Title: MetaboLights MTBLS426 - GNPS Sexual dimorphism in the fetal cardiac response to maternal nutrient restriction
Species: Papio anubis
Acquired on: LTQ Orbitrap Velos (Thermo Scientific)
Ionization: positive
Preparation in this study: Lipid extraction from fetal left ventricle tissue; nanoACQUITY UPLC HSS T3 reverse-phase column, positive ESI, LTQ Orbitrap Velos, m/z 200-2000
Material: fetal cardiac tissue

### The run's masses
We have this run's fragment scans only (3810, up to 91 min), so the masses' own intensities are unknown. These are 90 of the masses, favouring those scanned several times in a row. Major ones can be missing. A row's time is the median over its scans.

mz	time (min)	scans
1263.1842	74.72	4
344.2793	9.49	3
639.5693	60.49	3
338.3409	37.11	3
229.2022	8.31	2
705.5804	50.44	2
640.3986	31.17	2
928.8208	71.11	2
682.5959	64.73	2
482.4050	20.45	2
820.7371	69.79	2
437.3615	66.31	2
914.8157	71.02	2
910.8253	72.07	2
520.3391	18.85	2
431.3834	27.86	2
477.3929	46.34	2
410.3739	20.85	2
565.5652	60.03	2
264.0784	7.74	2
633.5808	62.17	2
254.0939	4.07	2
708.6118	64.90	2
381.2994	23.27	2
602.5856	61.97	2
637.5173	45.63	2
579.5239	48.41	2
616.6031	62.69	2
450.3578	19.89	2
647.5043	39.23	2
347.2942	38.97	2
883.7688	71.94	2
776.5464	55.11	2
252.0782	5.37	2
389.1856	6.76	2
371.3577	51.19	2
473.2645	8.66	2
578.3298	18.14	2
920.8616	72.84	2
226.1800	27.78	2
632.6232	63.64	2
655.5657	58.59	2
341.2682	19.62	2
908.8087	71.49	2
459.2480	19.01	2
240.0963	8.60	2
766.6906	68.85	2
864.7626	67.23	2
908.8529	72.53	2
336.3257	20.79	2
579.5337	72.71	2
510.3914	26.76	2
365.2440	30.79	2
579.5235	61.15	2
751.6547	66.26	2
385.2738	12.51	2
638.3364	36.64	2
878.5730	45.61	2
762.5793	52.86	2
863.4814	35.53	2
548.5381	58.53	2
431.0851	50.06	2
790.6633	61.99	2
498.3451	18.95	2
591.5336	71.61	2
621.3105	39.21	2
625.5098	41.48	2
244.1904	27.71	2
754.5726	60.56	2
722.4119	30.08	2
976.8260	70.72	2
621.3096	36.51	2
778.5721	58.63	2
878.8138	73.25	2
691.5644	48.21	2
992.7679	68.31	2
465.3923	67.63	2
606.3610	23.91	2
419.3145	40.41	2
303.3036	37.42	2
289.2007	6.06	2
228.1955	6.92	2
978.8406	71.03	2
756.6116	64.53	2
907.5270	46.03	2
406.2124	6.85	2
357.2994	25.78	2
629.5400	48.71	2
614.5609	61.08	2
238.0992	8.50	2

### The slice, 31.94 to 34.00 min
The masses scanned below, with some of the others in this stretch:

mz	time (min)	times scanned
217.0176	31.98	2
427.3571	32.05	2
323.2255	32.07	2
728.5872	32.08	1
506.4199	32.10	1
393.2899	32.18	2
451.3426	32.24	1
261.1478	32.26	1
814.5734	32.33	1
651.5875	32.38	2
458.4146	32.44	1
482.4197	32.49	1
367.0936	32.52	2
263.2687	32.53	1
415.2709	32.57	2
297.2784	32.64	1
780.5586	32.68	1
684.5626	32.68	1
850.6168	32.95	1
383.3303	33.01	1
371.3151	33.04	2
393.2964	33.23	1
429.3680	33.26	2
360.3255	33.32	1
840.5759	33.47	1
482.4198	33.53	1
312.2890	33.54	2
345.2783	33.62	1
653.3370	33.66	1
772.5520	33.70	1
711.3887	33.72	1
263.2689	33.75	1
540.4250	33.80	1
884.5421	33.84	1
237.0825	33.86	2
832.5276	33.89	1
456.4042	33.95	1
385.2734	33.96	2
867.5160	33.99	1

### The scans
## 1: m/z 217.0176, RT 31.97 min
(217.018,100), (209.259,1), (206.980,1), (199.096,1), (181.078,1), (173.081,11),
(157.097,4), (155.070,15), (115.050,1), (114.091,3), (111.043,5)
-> Formula: undetermined. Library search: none.

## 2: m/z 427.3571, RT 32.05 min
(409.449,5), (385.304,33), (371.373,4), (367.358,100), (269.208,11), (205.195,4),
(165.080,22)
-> Best ion formula, uncertain: C29H47O2+. This scan alone may not settle the call.

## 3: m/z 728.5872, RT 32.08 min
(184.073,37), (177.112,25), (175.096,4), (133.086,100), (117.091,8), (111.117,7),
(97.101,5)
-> Low-mass fragments fit 133.086 C6H13O3+, 117.091 C6H13O2+, 111.117 C8H15+, 97.101 C7H13+. Commonly read as 133.086 (polyethylene glycol unit), though other structures fit. Formula: undetermined. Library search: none.

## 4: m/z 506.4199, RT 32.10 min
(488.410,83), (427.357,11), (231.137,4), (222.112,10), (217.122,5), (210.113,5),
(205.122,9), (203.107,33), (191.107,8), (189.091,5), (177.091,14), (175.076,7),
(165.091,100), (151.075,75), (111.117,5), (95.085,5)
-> Best ion formula, uncertain: C31H56NO4+.
Fragment ions:
  488.410 C31H54NO3+ (H2O lost)
  427.357 C29H47O2+
  231.137 C15H19O2+
  222.112 C12H16NO3+
  217.122 C14H17O2+
  210.113 C11H16NO3+
  205.122 C13H17O2+
  203.107 C13H15O2+
  191.107 C12H15O2+
  189.091 C12H13O2+
  177.091 C11H13O2+
  175.076 C11H11O2+
  165.091 C10H13O2+
  151.075 C9H11O2+
  111.117 C8H15+
  95.085 C7H11+

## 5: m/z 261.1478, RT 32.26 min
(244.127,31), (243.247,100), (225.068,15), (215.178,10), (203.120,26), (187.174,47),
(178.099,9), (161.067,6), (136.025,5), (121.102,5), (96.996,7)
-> Best ion formula, uncertain: C16H21O3+. Another ion of the same compound would help confirm this. Much of the strong signal is not assigned to this ion.

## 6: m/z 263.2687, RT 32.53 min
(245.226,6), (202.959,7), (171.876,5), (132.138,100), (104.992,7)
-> Best ion formula, uncertain: C14H35N2O2+.
Fragment ions:
  132.138 C7H18NO+ (C7H17NO lost)

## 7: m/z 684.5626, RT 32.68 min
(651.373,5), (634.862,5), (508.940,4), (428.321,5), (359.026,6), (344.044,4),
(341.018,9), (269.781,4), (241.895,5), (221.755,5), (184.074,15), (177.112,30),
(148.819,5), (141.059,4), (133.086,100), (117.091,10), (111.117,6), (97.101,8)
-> [M+NH4]+ of C36H74O10; a weak lead is CCCCCCCCCCCCCCCCCCOCCOCCOCCOCCOCCOCCOCCOCCOCCO or something close to it. Likely class: Organooxygen compounds.
Fragment ions:
  117.091 C6H13O2+
  111.117 C8H15+
  97.101 C7H13+

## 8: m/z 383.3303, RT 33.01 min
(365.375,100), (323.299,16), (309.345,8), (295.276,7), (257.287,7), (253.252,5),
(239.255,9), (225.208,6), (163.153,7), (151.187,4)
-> The ion is C27H43O+. This scan alone may not settle the call. Much of the strong signal is not assigned to this ion.

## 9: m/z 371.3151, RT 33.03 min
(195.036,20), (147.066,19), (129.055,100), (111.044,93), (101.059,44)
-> Likely Di(2-ethylhexyl) adipate, CCCCC(CC)COC(=O)CCCCC(=O)OCC(CC)CCCC (C22H42O4, [M+H]+). Likely class: Fatty Acyls.
Fragment ions:
  147.066 C6H11O4+
  129.055 C6H9O3+
  111.044 C6H7O2+
  101.059 C5H9O2+
Chance of each structure for C22H42O4 [M+H]+:
  Di(2-ethylhexyl) adipate, CCCCC(CC)COC(=O)CCCCC(=O)OCC(CC)CCCC: 75%
  Dioctyl adipate, CCCCCCCCOC(=O)CCCCC(=O)OCCCCCCCC: 5%
  something else: 20%

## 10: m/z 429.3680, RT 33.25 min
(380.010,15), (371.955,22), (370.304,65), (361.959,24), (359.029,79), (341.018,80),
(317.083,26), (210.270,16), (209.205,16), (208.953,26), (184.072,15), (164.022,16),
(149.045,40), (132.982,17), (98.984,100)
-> Reads as siloxane background ion.

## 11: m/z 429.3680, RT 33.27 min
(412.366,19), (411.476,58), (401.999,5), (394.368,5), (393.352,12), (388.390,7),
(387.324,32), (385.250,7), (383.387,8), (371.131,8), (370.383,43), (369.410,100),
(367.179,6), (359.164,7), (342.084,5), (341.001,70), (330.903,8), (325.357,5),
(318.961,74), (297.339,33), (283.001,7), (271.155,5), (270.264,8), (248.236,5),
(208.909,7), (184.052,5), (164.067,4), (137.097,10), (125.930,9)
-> Reads as siloxane background ion. This scan alone may not settle the call.

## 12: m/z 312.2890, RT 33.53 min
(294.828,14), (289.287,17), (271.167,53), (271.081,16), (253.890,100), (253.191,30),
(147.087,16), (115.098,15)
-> Best ion formula, uncertain: C19H38NO2+.

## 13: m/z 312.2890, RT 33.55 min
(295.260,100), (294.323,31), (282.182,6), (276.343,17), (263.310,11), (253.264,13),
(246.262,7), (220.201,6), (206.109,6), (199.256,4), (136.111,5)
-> Best ion formula, uncertain: C19H38NO2+.

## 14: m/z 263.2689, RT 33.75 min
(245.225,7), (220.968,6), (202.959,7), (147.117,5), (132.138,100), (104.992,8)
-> Best ion formula, uncertain: C14H35N2O2+.
Fragment ions:
  132.138 C7H18NO+ (C7H17NO lost)

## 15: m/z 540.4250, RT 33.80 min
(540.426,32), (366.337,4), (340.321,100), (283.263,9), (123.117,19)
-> The ion is C31H58NO6+. Likely class: Fatty Acyls.
Fragment ions:
  540.426 precursor
  366.337 C23H44NO2+ (C8H14O4 lost)
  340.321 C21H42NO2+
  283.263 C18H35O2+
  123.117 C9H15+

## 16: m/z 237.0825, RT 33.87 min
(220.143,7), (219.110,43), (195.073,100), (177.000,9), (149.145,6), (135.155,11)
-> Reads as inorganic or metal-containing ion. This scan alone may not settle the call.

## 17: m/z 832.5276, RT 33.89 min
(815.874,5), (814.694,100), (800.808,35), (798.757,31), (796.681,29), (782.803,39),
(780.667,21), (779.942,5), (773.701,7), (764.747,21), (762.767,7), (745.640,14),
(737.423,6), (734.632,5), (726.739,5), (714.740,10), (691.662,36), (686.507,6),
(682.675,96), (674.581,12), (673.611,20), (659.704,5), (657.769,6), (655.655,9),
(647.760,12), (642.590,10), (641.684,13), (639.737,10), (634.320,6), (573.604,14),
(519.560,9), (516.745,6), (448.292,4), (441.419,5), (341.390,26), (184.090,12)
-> Best ion formula, uncertain: C43H79NO12P+. This scan alone may not settle the call. Much of the strong signal is not assigned to this ion.

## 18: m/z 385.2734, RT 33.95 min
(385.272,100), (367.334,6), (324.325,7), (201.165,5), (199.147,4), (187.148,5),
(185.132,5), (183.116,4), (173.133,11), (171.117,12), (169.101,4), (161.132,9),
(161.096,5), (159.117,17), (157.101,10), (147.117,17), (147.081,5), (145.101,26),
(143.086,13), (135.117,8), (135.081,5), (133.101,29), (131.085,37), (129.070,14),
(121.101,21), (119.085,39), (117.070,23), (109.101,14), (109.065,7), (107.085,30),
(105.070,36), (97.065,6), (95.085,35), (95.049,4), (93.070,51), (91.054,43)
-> The ion is C25H37O3+.
Fragment ions:
  385.272 precursor
  201.165 C15H21+ (C10H16O3 lost)
  199.147 C15H19+ (C10H18O3 lost)
  187.148 C14H19+ (C11H18O3 lost)
  185.132 C14H17+
  173.133 C13H17+
  171.117 C13H15+
  169.101 C13H13+
  161.132 C12H17+
  161.096 C11H13O+
  159.117 C12H15+
  157.101 C12H13+
  147.117 C11H15+
  147.081 C10H11O+
  145.101 C11H13+
  143.086 C11H11+
  135.117 C10H15+
  135.081 C9H11O+
  133.101 C10H13+
  131.085 C10H11+
  129.070 C10H9+
  121.101 C9H13+
  119.085 C9H11+
  117.070 C9H9+
  109.101 C8H13+
  109.065 C7H9O+
  107.085 C8H11+
  105.070 C8H9+
  97.065 C6H9O+
  95.085 C7H11+
  95.049 C6H7O+
  93.070 C7H9+
  91.054 C7H7+

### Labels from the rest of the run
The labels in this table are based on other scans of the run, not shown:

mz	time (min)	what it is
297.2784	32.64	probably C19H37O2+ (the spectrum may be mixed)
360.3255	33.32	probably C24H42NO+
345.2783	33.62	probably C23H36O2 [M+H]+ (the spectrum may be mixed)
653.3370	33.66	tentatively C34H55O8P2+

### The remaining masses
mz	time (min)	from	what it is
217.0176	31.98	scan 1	unknown
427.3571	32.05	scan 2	tentatively C29H47O2+
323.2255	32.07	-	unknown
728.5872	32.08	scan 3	unknown
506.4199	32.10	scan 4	tentatively C31H56NO4+
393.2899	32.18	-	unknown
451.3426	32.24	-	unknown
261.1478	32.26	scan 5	tentatively C16H21O3+ (the spectrum may be mixed)
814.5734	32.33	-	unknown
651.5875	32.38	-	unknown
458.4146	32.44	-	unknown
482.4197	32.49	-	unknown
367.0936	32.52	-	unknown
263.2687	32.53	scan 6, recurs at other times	tentatively C14H35N2O2+ (perhaps background, or a peak's tail)
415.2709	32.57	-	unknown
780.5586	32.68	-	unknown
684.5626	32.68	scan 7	tentatively CCCCCCCCCCCCCCCCCCOCCOCCOCCOCCOCCOCCOCCOCCOCCO or an isomer, C36H74O10 [M+NH4]+, usually a lab contaminant
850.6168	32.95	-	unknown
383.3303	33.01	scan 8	probably C27H43O+ (the spectrum may be mixed)
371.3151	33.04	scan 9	likely Di(2-ethylhexyl) adipate, C22H42O4 [M+H]+, usually a lab contaminant
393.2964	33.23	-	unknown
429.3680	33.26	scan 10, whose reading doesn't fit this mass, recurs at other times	unknown (perhaps background, or a peak's tail)
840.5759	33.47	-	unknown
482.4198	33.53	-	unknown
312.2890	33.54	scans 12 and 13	tentatively C19H38NO2+
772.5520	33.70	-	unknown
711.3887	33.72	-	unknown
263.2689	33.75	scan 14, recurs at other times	tentatively C14H35N2O2+ (perhaps background, or a peak's tail)
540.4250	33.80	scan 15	C31H58NO6+
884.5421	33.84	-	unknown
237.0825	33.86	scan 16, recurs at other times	probably an inorganic or metal-containing ion (perhaps background, or a peak's tail)
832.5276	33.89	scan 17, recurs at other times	tentatively C43H79NO12P+ (the spectrum may be mixed) (perhaps background, or a peak's tail)
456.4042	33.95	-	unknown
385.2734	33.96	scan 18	C25H37O3+
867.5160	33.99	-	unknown